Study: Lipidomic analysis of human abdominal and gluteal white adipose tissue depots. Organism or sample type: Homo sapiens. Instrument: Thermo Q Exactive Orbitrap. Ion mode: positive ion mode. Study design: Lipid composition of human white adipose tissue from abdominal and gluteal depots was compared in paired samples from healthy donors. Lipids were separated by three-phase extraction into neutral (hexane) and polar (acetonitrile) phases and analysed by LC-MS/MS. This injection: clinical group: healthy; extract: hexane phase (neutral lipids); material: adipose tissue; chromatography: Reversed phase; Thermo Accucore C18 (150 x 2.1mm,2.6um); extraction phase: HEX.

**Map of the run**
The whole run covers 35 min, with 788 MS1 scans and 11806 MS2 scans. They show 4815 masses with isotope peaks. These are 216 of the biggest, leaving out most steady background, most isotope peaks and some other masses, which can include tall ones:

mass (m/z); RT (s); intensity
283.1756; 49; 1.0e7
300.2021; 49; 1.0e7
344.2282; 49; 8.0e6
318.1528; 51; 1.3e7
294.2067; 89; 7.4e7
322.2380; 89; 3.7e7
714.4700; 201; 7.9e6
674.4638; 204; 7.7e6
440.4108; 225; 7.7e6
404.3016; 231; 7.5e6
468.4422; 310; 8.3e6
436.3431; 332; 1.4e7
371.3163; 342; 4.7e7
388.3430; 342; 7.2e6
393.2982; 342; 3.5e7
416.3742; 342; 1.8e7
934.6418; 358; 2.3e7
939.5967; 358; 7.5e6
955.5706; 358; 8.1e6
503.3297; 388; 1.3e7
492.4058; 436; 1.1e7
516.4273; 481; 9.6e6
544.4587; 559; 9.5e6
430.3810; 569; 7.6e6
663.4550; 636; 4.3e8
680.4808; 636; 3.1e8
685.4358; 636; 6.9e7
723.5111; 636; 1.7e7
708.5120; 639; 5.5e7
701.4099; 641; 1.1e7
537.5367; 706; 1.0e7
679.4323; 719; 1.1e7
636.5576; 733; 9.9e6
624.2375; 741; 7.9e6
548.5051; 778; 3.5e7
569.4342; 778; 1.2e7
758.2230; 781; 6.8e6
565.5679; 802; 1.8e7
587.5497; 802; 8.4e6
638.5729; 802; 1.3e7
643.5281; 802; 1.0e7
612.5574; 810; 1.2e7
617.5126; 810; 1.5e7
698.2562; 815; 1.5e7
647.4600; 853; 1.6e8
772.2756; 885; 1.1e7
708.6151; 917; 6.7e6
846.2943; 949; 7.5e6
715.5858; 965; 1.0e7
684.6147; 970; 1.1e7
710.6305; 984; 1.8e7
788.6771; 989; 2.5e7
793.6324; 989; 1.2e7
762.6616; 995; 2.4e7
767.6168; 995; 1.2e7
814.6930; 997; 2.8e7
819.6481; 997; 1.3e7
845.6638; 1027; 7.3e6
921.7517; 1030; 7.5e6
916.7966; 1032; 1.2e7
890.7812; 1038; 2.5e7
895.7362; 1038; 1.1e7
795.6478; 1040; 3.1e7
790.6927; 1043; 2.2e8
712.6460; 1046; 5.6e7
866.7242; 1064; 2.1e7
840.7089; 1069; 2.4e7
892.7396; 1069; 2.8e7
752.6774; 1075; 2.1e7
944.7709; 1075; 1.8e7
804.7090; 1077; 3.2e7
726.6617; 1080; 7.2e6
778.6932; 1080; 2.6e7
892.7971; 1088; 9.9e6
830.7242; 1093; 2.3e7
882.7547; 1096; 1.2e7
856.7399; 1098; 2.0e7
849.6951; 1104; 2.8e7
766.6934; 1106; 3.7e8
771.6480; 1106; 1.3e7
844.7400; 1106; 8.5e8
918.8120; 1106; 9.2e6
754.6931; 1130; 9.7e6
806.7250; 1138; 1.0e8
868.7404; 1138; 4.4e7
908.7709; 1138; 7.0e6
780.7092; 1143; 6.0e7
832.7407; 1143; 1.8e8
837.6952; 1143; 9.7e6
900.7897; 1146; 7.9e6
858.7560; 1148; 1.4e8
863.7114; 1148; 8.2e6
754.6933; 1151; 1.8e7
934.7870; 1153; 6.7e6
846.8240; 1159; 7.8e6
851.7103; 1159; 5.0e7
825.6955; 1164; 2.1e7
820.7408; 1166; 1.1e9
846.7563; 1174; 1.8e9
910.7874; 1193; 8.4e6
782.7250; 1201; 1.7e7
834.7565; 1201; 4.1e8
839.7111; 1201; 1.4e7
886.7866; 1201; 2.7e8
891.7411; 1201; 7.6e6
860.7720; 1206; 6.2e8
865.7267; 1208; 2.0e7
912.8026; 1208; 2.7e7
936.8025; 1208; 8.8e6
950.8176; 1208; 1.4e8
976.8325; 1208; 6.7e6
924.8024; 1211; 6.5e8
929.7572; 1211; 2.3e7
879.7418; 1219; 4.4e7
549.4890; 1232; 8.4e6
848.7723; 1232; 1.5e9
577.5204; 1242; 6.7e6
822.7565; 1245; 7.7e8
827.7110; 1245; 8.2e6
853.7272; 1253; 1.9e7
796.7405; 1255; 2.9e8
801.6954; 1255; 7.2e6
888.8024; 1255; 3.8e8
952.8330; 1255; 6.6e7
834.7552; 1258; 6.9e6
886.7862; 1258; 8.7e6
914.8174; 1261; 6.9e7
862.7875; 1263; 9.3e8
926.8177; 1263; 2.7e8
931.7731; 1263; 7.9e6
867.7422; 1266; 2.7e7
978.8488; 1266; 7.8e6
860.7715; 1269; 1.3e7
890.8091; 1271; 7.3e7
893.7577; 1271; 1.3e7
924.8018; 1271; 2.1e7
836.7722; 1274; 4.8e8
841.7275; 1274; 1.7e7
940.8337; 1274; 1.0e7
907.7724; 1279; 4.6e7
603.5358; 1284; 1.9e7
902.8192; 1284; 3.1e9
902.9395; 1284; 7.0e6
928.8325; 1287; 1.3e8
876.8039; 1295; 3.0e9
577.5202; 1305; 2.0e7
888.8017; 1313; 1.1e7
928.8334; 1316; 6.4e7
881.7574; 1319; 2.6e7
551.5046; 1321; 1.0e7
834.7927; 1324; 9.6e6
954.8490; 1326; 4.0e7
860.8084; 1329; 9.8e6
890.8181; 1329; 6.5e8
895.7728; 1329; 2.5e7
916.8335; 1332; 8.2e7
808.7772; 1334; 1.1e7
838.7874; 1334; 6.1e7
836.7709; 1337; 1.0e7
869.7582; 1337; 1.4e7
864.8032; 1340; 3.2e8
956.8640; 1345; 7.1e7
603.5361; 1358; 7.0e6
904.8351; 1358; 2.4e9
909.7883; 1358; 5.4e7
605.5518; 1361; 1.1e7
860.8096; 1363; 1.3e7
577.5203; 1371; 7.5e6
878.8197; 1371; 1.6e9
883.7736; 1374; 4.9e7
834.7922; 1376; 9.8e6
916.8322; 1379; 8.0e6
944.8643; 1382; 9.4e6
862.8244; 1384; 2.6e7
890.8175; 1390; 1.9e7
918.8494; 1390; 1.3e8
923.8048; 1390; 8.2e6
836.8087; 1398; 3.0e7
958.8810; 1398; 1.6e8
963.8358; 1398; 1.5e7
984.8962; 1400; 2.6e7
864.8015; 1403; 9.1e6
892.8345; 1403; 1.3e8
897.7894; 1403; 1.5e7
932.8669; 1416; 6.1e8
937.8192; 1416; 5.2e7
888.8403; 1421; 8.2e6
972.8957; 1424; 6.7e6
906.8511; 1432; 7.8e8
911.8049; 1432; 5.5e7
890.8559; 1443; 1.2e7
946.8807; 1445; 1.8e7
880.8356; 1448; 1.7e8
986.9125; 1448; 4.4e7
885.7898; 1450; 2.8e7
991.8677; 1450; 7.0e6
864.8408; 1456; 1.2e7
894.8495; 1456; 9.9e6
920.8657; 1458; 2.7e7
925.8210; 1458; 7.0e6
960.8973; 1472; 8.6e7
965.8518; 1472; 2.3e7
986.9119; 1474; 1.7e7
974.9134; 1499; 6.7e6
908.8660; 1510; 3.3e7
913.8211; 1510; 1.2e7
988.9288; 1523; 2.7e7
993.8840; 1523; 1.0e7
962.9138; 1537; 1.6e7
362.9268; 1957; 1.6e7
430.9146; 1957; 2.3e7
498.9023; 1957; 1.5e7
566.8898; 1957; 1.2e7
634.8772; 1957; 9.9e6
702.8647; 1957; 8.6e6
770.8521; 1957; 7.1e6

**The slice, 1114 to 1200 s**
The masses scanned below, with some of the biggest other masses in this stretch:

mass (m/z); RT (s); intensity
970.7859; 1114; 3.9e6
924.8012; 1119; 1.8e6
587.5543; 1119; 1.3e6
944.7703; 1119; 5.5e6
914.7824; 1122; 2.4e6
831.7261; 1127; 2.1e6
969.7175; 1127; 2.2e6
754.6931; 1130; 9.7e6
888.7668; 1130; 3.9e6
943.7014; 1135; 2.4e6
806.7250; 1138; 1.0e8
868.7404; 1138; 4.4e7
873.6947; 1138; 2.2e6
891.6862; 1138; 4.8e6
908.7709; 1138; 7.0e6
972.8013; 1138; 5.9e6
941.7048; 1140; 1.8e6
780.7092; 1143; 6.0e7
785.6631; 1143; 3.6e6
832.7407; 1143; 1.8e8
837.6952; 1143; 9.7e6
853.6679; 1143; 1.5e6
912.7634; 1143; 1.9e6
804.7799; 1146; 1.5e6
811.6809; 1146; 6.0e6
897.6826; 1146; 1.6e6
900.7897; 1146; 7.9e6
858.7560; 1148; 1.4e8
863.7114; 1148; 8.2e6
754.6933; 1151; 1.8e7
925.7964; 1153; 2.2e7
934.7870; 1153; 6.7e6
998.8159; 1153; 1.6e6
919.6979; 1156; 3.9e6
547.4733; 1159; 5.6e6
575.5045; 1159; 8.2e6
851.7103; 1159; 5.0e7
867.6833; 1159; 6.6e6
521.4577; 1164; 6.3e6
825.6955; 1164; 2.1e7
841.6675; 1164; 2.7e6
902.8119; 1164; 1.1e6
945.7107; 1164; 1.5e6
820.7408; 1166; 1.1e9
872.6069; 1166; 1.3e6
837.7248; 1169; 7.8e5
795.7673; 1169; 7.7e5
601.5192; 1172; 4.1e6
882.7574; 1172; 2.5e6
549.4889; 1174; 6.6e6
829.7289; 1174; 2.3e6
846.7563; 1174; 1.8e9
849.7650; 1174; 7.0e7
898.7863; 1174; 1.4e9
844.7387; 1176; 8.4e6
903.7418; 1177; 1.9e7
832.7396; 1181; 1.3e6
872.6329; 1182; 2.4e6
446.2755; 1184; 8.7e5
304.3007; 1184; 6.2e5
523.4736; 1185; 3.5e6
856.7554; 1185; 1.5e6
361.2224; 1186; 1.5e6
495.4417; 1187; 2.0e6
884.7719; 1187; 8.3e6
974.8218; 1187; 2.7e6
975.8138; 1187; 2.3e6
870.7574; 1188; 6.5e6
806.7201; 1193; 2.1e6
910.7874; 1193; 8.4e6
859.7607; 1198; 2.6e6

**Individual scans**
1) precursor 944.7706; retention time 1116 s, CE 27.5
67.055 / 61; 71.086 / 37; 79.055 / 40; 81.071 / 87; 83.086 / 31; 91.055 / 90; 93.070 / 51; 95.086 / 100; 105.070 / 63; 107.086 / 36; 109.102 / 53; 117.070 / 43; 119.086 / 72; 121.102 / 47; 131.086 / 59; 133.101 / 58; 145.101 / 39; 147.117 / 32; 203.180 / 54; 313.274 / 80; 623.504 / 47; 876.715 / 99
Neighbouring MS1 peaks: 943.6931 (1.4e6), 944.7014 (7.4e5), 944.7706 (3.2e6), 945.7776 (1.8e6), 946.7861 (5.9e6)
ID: Composition C61H102NO6+; not identified further. Class: Glycerolipids.
Assigned peaks:
876.715 C56H94NO6+ (loss of C5H8)
623.504 C41H67O4+
203.180 C15H23+
147.117 C11H15+
145.101 C11H13+
133.101 C10H13+
131.086 C10H11+
119.086 C9H11+
117.070 C9H9+
109.102 C8H13+
107.086 C8H11+
105.070 C8H9+
95.086 C7H11+
93.070 C7H9+
91.055 C7H7+
83.086 C6H11+
81.071 C6H9+
79.055 C6H7+
71.086 C5H11+
67.055 C5H7+

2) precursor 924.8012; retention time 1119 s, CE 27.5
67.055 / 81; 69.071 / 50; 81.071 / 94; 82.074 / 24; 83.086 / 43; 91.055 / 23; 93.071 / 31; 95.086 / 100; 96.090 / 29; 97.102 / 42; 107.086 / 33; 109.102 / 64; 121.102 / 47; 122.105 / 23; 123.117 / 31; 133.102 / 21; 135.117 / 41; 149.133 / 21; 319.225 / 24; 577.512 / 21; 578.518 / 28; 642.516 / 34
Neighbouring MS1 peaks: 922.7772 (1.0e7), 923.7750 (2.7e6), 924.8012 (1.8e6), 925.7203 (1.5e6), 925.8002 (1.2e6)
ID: Composition C59H106NO6+; not identified further.
Assigned peaks:
578.518 C36H68NO4+
133.102 C10H13+
109.102 C8H13+
107.086 C8H11+
97.102 C7H13+
95.086 C7H11+
93.071 C7H9+
91.055 C7H7+
83.086 C6H11+
81.071 C6H9+
69.071 C5H9+
67.055 C5H7+

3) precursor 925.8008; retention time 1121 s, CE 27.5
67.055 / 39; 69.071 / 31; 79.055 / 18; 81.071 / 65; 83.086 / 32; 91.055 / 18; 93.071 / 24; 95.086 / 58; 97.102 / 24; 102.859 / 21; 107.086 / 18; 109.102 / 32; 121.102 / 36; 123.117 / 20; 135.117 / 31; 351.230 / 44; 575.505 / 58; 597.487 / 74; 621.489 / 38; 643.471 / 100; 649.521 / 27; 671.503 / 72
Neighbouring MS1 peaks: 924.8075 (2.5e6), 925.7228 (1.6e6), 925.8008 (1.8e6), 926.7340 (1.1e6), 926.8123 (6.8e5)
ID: Composition C58H105N2O6+; not identified further. Another ion of the same compound would help confirm this.
Assigned peaks:
671.503 C40H67N2O6+
643.471 C38H63N2O6+
621.489 C36H65N2O6+
597.487 C34H65N2O6+
575.505 C37H67O4+
351.230 C19H31N2O4+
109.102 C8H13+
107.086 C8H11+
97.102 C7H13+
95.086 C7H11+
93.071 C7H9+
91.055 C7H7+
83.086 C6H11+
81.071 C6H9+
79.055 C6H7+
69.071 C5H9+
67.055 C5H7+

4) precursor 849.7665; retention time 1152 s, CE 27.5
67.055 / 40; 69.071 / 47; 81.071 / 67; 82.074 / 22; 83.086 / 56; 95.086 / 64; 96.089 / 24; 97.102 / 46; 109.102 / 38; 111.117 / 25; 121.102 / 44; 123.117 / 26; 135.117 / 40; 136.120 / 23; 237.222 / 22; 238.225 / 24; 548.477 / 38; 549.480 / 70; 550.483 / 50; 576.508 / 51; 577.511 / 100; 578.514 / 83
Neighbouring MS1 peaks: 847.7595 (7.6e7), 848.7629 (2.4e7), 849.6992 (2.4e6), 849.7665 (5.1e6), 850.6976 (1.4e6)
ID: Composition C52H101N2O6+; not identified further. Another ion of the same compound would help confirm this.
Assigned peaks:
237.222 C16H29O+
111.117 C8H15+
109.102 C8H13+
97.102 C7H13+
95.086 C7H11+
83.086 C6H11+
81.071 C6H9+
69.071 C5H9+
67.055 C5H7+

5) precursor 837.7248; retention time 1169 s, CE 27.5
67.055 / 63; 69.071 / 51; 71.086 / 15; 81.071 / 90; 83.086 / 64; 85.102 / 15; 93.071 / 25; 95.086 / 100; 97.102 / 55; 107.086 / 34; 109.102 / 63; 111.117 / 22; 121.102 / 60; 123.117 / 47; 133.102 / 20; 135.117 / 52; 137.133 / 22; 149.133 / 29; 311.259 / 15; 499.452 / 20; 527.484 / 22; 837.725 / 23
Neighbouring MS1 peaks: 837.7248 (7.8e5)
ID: By mass alone: 137.133 C10H17+, 133.102 C10H13+, 111.117 C8H15+, 109.102 C8H13+, 107.086 C8H11+, 97.102 C7H13+, 95.086 C7H11+, 93.071 C7H9+, 85.102 C6H13+, 83.086 C6H11+, 81.071 C6H9+, 71.086 C5H11+, 69.071 C5H9+. No confident formula. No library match.

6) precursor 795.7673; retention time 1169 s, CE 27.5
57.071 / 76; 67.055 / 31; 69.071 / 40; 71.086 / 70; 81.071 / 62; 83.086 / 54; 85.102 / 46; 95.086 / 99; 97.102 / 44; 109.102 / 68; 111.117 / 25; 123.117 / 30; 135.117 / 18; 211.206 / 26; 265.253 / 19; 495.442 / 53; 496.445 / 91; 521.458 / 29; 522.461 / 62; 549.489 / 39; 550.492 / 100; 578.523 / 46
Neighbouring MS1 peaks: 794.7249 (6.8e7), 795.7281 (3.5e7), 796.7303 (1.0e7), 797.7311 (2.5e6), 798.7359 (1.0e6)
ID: By mass alone: 111.117 C8H15+, 109.102 C8H13+, 97.102 C7H13+, 95.086 C7H11+, 85.102 C6H13+, 83.086 C6H11+, 81.071 C6H9+, 71.086 C5H11+, 69.071 C5H9+, 67.055 C5H7+. No confident formula. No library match. The spectrum may be mixed.

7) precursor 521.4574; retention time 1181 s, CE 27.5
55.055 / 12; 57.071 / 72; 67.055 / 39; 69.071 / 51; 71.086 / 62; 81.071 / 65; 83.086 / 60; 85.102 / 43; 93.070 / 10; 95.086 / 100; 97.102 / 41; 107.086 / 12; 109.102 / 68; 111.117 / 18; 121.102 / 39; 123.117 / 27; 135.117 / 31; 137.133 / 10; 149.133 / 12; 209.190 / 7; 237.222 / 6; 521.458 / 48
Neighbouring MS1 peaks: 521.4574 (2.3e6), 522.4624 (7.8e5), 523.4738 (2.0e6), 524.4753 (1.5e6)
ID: Ion C33H61O4+, likely [M+H-H2O]+ of C33H62O5; structure open. Class: Glycerolipids.
Assigned peaks:
521.458 C33H61O4+ precursor
237.222 C16H29O+
209.190 C14H25O+
137.133 C10H17+
111.117 C8H15+
109.102 C8H13+
107.086 C8H11+
97.102 C7H13+
95.086 C7H11+
93.070 C7H9+
85.102 C6H13+
83.086 C6H11+
81.071 C6H9+
71.086 C5H11+
69.071 C5H9+
67.055 C5H7+
57.071 C4H9+
55.055 C4H7+

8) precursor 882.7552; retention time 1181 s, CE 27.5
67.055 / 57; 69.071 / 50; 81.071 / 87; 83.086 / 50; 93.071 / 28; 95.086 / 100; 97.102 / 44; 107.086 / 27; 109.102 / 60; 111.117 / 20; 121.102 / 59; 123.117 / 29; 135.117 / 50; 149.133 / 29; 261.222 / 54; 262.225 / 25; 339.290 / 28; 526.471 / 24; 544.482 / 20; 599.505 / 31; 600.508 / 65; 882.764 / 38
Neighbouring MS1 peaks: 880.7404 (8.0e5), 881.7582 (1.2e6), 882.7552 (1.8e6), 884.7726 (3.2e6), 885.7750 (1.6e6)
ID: Composition C54H101NNaO6+; not identified further. Another ion of the same compound would help confirm this.
Assigned peaks:
882.764 C54H101NNaO6+ precursor
339.290 C21H39O3+
261.222 C18H29O+
111.117 C8H15+
109.102 C8H13+
107.086 C8H11+
97.102 C7H13+
95.086 C7H11+
93.071 C7H9+
83.086 C6H11+
81.071 C6H9+
69.071 C5H9+
67.055 C5H7+

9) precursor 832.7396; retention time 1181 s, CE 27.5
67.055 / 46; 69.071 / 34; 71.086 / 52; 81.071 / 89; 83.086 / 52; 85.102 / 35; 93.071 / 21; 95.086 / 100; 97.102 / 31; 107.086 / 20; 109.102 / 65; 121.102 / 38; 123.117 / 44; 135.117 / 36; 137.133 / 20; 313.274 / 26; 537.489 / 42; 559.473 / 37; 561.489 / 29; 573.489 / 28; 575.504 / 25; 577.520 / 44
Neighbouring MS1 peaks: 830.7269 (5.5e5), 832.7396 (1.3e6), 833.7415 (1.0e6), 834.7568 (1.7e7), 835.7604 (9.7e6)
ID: triacylglycerol; TG 49:3; C52H94O6; [M+NH4]+. Sum composition; the individual chains are not resolved.
Assigned peaks:
577.520 C37H69O4+
575.504 C37H67O4+
573.489 C37H65O4+
561.489 C36H65O4+
559.473 C36H63O4+
537.489 C34H65O4+
313.274 C19H37O3+
137.133 C10H17+
109.102 C8H13+
107.086 C8H11+
97.102 C7H13+
95.086 C7H11+
93.071 C7H9+
85.102 C6H13+
83.086 C6H11+
81.071 C6H9+
71.086 C5H11+
69.071 C5H9+
67.055 C5H7+

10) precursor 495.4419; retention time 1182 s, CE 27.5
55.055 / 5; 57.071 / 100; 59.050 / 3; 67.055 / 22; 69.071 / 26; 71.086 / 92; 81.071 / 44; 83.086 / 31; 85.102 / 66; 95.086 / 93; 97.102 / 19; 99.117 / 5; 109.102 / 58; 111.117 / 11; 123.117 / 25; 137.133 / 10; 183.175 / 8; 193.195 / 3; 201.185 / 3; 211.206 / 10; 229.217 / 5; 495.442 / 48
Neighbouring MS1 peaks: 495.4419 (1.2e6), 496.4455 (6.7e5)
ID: Ion C31H59O4+, likely [M+H-H2O]+ of C31H60O5; structure open. Class: Glycerolipids.
Assigned peaks:
495.442 C31H59O4+ precursor
229.217 C14H29O2+
211.206 C14H27O+
183.175 C12H23O+
137.133 C10H17+
111.117 C8H15+
109.102 C8H13+
99.117 C7H15+
97.102 C7H13+
95.086 C7H11+
85.102 C6H13+
83.086 C6H11+
81.071 C6H9+
71.086 C5H11+
69.071 C5H9+
67.055 C5H7+
57.071 C4H9+
55.055 C4H7+

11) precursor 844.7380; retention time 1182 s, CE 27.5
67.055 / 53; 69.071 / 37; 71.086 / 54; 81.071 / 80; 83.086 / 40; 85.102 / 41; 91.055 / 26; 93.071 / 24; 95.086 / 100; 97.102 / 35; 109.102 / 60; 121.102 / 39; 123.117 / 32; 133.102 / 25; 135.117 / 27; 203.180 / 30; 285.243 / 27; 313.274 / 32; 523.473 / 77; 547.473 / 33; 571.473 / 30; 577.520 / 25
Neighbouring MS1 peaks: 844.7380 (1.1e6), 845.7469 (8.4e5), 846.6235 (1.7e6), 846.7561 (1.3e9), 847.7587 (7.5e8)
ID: Level 3: TG 50:4 | C53H94O6 | [M+NH4]+.
Assigned peaks:
577.520 C37H69O4+
571.473 C37H63O4+
547.473 C35H63O4+
523.473 C33H63O4+
313.274 C19H37O3+
285.243 C17H33O3+
203.180 C15H23+
133.102 C10H13+
109.102 C8H13+
97.102 C7H13+
95.086 C7H11+
93.071 C7H9+
91.055 C7H7+
85.102 C6H13+
83.086 C6H11+
81.071 C6H9+
71.086 C5H11+
69.071 C5H9+
67.055 C5H7+

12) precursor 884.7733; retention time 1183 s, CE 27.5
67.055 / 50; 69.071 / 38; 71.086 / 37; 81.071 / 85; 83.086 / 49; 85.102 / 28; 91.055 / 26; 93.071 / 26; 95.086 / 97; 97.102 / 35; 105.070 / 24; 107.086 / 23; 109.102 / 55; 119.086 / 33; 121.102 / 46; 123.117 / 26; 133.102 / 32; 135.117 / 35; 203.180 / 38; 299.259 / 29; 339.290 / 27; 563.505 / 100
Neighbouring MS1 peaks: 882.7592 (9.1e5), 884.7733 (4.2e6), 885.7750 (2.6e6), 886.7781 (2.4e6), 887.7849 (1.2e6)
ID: [M+NH4]+ of TG 53:5, C56H98O6 (rule-based lipid annotation). Sum composition; the individual chains are not resolved.
Assigned peaks:
563.505 C36H67O4+
339.290 C21H39O3+
299.259 C18H35O3+
203.180 C15H23+
133.102 C10H13+
119.086 C9H11+
109.102 C8H13+
107.086 C8H11+
105.070 C8H9+
97.102 C7H13+
95.086 C7H11+
93.071 C7H9+
91.055 C7H7+
85.102 C6H13+
83.086 C6H11+
81.071 C6H9+
71.086 C5H11+
69.071 C5H9+
67.055 C5H7+

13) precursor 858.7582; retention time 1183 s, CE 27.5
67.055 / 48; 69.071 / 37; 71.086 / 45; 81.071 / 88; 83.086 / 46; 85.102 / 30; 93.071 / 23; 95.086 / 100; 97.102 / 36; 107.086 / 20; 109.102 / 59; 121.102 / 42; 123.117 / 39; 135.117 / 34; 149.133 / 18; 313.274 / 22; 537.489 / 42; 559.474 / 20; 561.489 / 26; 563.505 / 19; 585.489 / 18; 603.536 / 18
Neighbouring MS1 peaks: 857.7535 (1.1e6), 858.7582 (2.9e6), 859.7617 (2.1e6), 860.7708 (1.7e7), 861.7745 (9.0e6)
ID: [M+NH4]+ of TG 51:4, C54H96O6 (rule-based lipid annotation). Sum composition; the individual chains are not resolved.
Assigned peaks:
603.536 C39H71O4+
585.489 C38H65O4+
563.505 C36H67O4+
561.489 C36H65O4+
559.474 C36H63O4+
537.489 C34H65O4+
313.274 C19H37O3+
109.102 C8H13+
107.086 C8H11+
97.102 C7H13+
95.086 C7H11+
93.071 C7H9+
85.102 C6H13+
83.086 C6H11+
81.071 C6H9+
71.086 C5H11+
69.071 C5H9+
67.055 C5H7+

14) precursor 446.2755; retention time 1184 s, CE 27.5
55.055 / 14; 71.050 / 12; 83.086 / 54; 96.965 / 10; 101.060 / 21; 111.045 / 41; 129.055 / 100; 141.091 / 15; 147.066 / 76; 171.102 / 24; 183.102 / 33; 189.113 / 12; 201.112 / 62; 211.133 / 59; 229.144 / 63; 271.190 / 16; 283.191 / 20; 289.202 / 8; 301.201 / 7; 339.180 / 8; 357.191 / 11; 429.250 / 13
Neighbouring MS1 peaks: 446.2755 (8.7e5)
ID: Ion C22H40NO8+, likely [M+NH4]+ of C22H36O8; structure open.
Possible structures for C22H36O8 [M+NH4]+ (probability):
0.09 O=C1CCCCC(=O)OCCCCOC(=O)CCCCC(=O)OCCCCCCO1 (in silico)
0.04 CC1(C)COC(=O)CCCCC(=O)OCC(C)(C)COC(=O)CCCCC(=O)OC1
0.03 O=C1CCCCCCC(=O)OCCCCOC(=O)CCCCC(=O)OCCCCO1 (in silico)
0.84 something else
Assigned peaks:
429.250 C22H37O8+ (loss of NH3)
357.191 C18H29O7+ (loss of C4H11NO)
289.202 C15H29O5+
283.191 C16H27O4+
229.144 C12H21O4+
211.133 C12H19O3+
201.112 C10H17O4+
189.113 C9H17O4+
183.102 C10H15O3+
171.102 C9H15O3+
147.066 C6H11O4+
141.091 C8H13O2+
129.055 C6H9O3+
111.045 C6H7O2+
101.060 C5H9O2+
83.086 C6H11+
71.050 C4H7O+
55.055 C4H7+

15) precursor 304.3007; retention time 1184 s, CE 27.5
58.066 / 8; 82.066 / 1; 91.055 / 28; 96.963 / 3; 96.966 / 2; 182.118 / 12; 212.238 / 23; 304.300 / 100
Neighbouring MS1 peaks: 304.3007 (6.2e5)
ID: [M]+ of C21H38N: Benzododecinium, CCCCCCCCCCCC[N+](C)(C)Cc1ccccc1, or an isomer much like it. Class: Benzene and substituted derivatives.
Assigned peaks:
304.300 C21H38N+ precursor
212.238 C14H30N+ (loss of C7H8)
91.055 C7H7+
58.066 C3H8N+

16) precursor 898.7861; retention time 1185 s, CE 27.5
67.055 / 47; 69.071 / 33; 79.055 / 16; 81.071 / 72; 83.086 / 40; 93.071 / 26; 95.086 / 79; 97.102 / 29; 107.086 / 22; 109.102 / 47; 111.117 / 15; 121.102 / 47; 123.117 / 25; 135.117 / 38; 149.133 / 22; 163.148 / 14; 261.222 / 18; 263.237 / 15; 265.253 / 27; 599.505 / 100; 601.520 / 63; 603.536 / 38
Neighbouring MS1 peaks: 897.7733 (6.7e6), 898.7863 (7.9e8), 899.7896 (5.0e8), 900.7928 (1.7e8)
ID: [M+NH4]+ of TG 54:5, C57H100O6 (rule-based lipid annotation). Sum composition; the individual chains are not resolved.
Assigned peaks:
603.536 C39H71O4+
601.520 C39H69O4+
599.505 C39H67O4+
265.253 C18H33O+
263.237 C18H31O+
261.222 C18H29O+
163.148 C12H19+
111.117 C8H15+
109.102 C8H13+
107.086 C8H11+
97.102 C7H13+
95.086 C7H11+
93.071 C7H9+
83.086 C6H11+
81.071 C6H9+
79.055 C6H7+
69.071 C5H9+
67.055 C5H7+

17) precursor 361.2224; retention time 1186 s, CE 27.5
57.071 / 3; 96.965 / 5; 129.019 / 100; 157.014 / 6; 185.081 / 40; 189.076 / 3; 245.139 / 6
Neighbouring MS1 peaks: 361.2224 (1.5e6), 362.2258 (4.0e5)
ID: C18H32O7, seen as [M+H]+. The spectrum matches Tributyl citrate, CCCCOC(=O)CC(O)(CC(=O)OCCCC)C(=O)OCCCC (MSI level 2). Class: Organic acids and derivatives / Carboxylic acids and derivatives.
Assigned peaks:
185.081 C9H13O4+
157.014 C6H5O5+
129.019 C5H5O4+
57.071 C4H9+

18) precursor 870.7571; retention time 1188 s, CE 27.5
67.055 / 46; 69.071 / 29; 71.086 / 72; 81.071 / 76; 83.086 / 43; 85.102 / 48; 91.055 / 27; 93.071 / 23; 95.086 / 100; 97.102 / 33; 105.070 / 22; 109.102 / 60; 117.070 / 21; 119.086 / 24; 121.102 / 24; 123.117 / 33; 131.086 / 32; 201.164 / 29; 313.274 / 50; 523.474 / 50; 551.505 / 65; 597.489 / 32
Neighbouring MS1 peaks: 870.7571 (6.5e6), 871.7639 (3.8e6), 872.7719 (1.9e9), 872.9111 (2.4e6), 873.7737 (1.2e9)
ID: triacylglycerol; TG 52:5; C55H96O6; [M+NH4]+. Sum composition; the individual chains are not resolved.
Assigned peaks:
597.489 C39H65O4+
551.505 C35H67O4+
523.474 C33H63O4+
201.164 C15H21+
131.086 C10H11+
119.086 C9H11+
117.070 C9H9+
109.102 C8H13+
105.070 C8H9+
97.102 C7H13+
95.086 C7H11+
93.071 C7H9+
91.055 C7H7+
85.102 C6H13+
83.086 C6H11+
81.071 C6H9+
71.086 C5H11+
69.071 C5H9+
67.055 C5H7+

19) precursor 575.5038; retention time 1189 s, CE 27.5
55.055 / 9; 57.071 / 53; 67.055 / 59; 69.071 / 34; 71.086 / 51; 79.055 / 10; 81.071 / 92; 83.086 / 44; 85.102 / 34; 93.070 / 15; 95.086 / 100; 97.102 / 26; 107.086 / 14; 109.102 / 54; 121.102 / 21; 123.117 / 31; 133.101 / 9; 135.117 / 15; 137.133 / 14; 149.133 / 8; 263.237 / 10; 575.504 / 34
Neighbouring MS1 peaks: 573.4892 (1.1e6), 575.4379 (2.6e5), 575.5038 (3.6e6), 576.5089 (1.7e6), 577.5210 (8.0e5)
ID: Composition C37H67O4+; not identified further. Class: Glycerolipids.
Assigned peaks:
575.504 C37H67O4+ precursor
263.237 C18H31O+
137.133 C10H17+
133.101 C10H13+
109.102 C8H13+
107.086 C8H11+
97.102 C7H13+
95.086 C7H11+
93.070 C7H9+
85.102 C6H13+
83.086 C6H11+
81.071 C6H9+
79.055 C6H7+
71.086 C5H11+
69.071 C5H9+
67.055 C5H7+
57.071 C4H9+
55.055 C4H7+

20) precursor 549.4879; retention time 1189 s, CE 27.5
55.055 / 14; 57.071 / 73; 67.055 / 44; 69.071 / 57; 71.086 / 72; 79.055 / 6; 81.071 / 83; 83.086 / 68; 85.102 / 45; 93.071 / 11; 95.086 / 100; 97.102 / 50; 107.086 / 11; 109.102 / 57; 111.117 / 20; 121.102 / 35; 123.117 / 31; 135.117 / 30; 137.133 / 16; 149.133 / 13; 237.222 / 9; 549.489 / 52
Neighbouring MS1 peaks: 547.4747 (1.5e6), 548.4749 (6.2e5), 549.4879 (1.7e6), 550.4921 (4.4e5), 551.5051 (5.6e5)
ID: Ion C35H65O4+, likely [M+H-H2O]+ of C35H66O5; structure open. Class: Glycerolipids.
Assigned peaks:
549.489 C35H65O4+ precursor
237.222 C16H29O+
137.133 C10H17+
111.117 C8H15+
109.102 C8H13+
107.086 C8H11+
97.102 C7H13+
95.086 C7H11+
93.071 C7H9+
85.102 C6H13+
83.086 C6H11+
81.071 C6H9+
79.055 C6H7+
71.086 C5H11+
69.071 C5H9+
67.055 C5H7+
57.071 C4H9+
55.055 C4H7+

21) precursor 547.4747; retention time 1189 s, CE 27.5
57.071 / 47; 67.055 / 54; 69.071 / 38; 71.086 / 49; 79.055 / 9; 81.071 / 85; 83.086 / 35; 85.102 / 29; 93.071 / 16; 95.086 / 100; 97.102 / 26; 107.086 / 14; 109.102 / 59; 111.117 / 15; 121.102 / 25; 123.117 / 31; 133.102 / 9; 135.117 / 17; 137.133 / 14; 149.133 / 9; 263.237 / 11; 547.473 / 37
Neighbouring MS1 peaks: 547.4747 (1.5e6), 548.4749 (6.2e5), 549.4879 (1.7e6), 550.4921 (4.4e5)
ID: Composition C35H63O4+; not identified further. Class: Glycerolipids.
Assigned peaks:
547.473 C35H63O4+ precursor
263.237 C18H31O+
137.133 C10H17+
133.102 C10H13+
111.117 C8H15+
109.102 C8H13+
107.086 C8H11+
97.102 C7H13+
95.086 C7H11+
93.071 C7H9+
85.102 C6H13+
83.086 C6H11+
81.071 C6H9+
79.055 C6H7+
71.086 C5H11+
69.071 C5H9+
67.055 C5H7+
57.071 C4H9+

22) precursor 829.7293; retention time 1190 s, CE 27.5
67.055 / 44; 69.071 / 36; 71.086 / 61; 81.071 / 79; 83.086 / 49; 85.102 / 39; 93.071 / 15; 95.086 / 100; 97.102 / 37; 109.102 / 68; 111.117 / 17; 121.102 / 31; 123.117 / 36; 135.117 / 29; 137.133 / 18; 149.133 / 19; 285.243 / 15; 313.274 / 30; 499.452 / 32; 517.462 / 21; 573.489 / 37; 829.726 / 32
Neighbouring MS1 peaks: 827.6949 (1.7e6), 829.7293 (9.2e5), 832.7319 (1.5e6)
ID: Tentative composition C53H97O6+.
Assigned peaks:
829.726 C53H97O6+ precursor
573.489 C37H65O4+
517.462 C34H61O3+
499.452 C34H59O2+
313.274 C19H37O3+
285.243 C17H33O3+
137.133 C10H17+
111.117 C8H15+
109.102 C8H13+
97.102 C7H13+
95.086 C7H11+
93.071 C7H9+
85.102 C6H13+
83.086 C6H11+
81.071 C6H9+
71.086 C5H11+
69.071 C5H9+
67.055 C5H7+

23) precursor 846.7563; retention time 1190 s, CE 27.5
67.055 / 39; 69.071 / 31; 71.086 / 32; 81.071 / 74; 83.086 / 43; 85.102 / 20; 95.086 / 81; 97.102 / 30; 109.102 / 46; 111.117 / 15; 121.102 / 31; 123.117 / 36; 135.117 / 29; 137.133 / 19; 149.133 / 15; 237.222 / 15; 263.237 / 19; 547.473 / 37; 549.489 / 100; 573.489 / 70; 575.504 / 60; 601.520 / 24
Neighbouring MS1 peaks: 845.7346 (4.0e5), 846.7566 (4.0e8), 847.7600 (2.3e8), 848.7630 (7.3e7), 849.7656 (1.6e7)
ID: triacylglycerol; TG 50:3; C53H96O6; [M+NH4]+.
Assigned peaks:
601.520 C39H69O4+
575.504 C37H67O4+
573.489 C37H65O4+
549.489 C35H65O4+
547.473 C35H63O4+
263.237 C18H31O+
237.222 C16H29O+
137.133 C10H17+
111.117 C8H15+
109.102 C8H13+
97.102 C7H13+
95.086 C7H11+
85.102 C6H13+
83.086 C6H11+
81.071 C6H9+
71.086 C5H11+
69.071 C5H9+
67.055 C5H7+

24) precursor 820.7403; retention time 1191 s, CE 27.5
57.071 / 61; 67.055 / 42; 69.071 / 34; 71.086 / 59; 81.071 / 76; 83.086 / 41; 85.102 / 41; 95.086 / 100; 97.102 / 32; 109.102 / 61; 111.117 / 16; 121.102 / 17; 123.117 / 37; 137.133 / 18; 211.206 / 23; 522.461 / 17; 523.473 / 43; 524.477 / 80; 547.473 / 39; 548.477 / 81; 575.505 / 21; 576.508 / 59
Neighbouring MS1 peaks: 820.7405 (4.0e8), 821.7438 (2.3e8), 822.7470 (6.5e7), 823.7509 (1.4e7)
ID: Lipid: TG 48:2 (C51H94O6, [M+NH4]+).
Assigned peaks:
575.505 C37H67O4+
547.473 C35H63O4+
523.473 C33H63O4+
211.206 C14H27O+
137.133 C10H17+
111.117 C8H15+
109.102 C8H13+
97.102 C7H13+
95.086 C7H11+
85.102 C6H13+
83.086 C6H11+
81.071 C6H9+
71.086 C5H11+
69.071 C5H9+
67.055 C5H7+
57.071 C4H9+

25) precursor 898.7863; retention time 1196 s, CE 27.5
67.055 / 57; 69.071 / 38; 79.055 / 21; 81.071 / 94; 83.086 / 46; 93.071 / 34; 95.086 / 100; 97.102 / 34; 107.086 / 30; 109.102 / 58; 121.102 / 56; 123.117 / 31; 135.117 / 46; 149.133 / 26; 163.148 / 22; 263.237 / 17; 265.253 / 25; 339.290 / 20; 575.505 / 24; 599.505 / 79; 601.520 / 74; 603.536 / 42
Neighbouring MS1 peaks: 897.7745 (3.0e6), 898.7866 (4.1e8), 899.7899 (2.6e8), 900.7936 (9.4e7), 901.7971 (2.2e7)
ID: [M+NH4]+ of TG 54:5, C57H100O6 (rule-based lipid annotation).
Assigned peaks:
603.536 C39H71O4+
601.520 C39H69O4+
599.505 C39H67O4+
575.505 C37H67O4+
265.253 C18H33O+
263.237 C18H31O+
163.148 C12H19+
109.102 C8H13+
107.086 C8H11+
97.102 C7H13+
95.086 C7H11+
93.071 C7H9+
83.086 C6H11+
81.071 C6H9+
79.055 C6H7+
69.071 C5H9+
67.055 C5H7+

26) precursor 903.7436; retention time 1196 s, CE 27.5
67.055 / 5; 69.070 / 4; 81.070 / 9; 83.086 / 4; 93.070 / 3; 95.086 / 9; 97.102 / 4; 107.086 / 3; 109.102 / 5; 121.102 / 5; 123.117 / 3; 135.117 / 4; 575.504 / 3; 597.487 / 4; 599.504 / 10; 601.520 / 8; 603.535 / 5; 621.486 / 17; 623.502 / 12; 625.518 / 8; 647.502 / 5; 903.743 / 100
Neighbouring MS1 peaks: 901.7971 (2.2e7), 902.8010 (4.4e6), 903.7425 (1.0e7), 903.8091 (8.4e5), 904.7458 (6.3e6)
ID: Elutes with scan 16, and the two masses fit one molecule, C57H100O6, as [M+NH4]+ there and [M+Na]+ here. So this ion is probably C57H100NaO6+.
Assigned peaks:
903.743 C57H100NaO6+ precursor
647.502 C41H68NaO4+
625.518 C39H70NaO4+
623.502 C39H68NaO4+
621.486 C39H66NaO4+
603.535 C37H72NaO4+
597.487 C37H66NaO4+
109.102 C8H13+
107.086 C8H11+
97.102 C7H13+
95.086 C7H11+
93.070 C7H9+
83.086 C6H11+
81.070 C6H9+
69.070 C5H9+
67.055 C5H7+

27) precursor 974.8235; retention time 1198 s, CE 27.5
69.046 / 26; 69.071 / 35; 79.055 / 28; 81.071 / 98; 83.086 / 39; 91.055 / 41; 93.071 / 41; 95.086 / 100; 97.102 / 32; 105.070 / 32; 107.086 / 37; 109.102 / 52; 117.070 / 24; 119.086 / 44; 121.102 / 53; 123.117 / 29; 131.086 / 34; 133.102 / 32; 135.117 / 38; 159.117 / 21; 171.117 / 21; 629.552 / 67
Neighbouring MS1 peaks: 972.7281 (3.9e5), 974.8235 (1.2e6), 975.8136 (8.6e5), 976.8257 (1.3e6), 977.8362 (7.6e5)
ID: Tentative composition C63H108NO6+.
Assigned peaks:
629.552 C41H73O4+
171.117 C13H15+
159.117 C12H15+
133.102 C10H13+
131.086 C10H11+
119.086 C9H11+
117.070 C9H9+
109.102 C8H13+
107.086 C8H11+
105.070 C8H9+
97.102 C7H13+
95.086 C7H11+
93.071 C7H9+
91.055 C7H7+
83.086 C6H11+
81.071 C6H9+
79.055 C6H7+
69.071 C5H9+

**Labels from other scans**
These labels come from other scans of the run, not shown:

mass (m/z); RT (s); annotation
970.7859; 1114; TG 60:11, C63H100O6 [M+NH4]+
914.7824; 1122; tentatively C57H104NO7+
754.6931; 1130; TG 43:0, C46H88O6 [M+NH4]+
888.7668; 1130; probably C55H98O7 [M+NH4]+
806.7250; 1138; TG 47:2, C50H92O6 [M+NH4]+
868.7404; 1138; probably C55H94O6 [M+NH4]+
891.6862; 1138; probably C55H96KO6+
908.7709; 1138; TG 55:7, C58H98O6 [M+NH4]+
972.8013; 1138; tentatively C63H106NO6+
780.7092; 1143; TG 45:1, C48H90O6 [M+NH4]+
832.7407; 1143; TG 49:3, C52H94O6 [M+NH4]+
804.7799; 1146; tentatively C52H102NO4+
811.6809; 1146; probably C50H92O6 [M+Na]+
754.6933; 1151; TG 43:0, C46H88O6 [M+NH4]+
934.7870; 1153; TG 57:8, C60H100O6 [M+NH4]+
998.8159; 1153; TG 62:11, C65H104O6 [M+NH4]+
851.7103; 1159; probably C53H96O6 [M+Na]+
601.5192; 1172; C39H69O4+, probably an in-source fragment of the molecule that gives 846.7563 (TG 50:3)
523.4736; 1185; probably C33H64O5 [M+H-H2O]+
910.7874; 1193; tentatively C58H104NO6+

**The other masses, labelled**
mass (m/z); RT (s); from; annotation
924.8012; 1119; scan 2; C59H106NO6+
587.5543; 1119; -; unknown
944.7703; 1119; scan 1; C61H102NO6+
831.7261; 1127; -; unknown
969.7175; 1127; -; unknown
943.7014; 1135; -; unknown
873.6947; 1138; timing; probably [M+Na]+ of the molecule that gives 868.7404 (C55H94O6)
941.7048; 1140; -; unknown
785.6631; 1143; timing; probably [M+Na]+ of the molecule that gives 780.7092 (TG 45:1)
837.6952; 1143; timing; probably [M+Na]+ of the molecule that gives 832.7407 (TG 49:3)
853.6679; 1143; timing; probably [M+K]+ of the molecule that gives 832.7407 (TG 49:3)
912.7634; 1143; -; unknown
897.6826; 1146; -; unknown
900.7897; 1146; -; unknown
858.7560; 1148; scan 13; TG 51:4, C54H96O6 [M+NH4]+
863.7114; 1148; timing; probably [M+Na]+ of the molecule that gives 858.7560 (TG 51:4)
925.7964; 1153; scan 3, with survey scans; probably an isotope peak of 922.7866, and not the ion that its scan alone suggests
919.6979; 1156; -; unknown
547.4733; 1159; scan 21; C35H63O4+
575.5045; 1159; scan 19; C37H67O4+
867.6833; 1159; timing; probably [M+K]+ of the molecule that gives 851.7103 (C53H96O6)
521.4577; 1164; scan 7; probably C33H62O5 [M+H-H2O]+
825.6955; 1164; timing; probably [M+Na]+ of the molecule that gives 820.7408 (TG 48:2)
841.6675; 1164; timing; probably [M+K]+ of the molecule that gives 820.7408 (TG 48:2)
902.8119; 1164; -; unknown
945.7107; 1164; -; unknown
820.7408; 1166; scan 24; TG 48:2, C51H94O6 [M+NH4]+
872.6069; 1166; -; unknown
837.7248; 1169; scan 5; unknown
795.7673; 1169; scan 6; unknown
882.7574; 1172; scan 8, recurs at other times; probably C54H101NNaO6+ (perhaps background, or a peak's tail)
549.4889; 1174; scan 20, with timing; C35H65O4+, probably an in-source fragment of the molecule that gives 846.7563 (TG 50:3)
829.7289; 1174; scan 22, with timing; probably [M+H]+ of the molecule that gives 846.7563 (TG 50:3)
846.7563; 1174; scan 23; TG 50:3, C53H96O6 [M+NH4]+
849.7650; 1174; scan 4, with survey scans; probably an isotope peak of 846.7563, and not the ion that its scan alone suggests
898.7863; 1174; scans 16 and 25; TG 54:5, C57H100O6 [M+NH4]+
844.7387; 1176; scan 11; TG 50:4, C53H94O6 [M+NH4]+
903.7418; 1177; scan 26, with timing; probably [M+Na]+ of the molecule that gives 898.7863 (TG 54:5)
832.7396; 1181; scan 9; TG 49:3, C52H94O6 [M+NH4]+
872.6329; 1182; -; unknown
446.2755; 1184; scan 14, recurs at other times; probably C22H36O8 [M+NH4]+ (perhaps background, or a peak's tail)
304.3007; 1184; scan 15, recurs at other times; Benzododecinium or an isomer, C21H38N [M]+, usually a lab contaminant (perhaps background, or a peak's tail)
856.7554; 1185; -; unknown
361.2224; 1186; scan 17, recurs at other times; putatively Tributyl citrate, C18H32O7 [M+H]+, usually a lab contaminant (perhaps background, or a peak's tail)
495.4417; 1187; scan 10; probably C31H60O5 [M+H-H2O]+
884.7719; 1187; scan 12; TG 53:5, C56H98O6 [M+NH4]+
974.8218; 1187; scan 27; tentatively C63H108NO6+
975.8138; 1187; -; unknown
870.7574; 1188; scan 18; TG 52:5, C55H96O6 [M+NH4]+
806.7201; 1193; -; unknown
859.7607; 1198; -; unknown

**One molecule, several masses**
- At 1138 s, 2 masses probably come from one molecule, C55H94O6: 868.7404 [M+NH4]+ and 873.6947 [M+Na]+.
- At 1143 s, 3 masses probably come from one molecule, TG 49:3 (C52H94O6): 832.7407 [M+NH4]+, 837.6952 [M+Na]+ and 853.6679 [M+K]+.
- At 1143 s, 2 masses probably come from one molecule, TG 45:1 (C48H90O6): 780.7092 [M+NH4]+ and 785.6631 [M+Na]+.
- At 1148 s, 2 masses probably come from one molecule, TG 51:4 (C54H96O6): 858.7560 [M+NH4]+ and 863.7114 [M+Na]+.
- At 1159 s, 2 masses probably come from one molecule, C53H96O6: 851.7103 [M+Na]+ and 867.6833 [M+K]+.
- At 1166 s, 3 masses probably come from one molecule, TG 48:2 (C51H94O6): 820.7408 [M+NH4]+, 825.6955 [M+Na]+ and 841.6675 [M+K]+.
- At 1174 s, 4 masses probably come from one molecule, TG 50:3 (C53H96O6): 846.7563 [M+NH4]+, 829.7289 [M+H]+, 549.4889 fragment and 601.5192 fragment.
- At 1174 s, 2 masses probably come from one molecule, TG 54:5 (C57H100O6): 898.7863 [M+NH4]+ and 903.7418 [M+Na]+.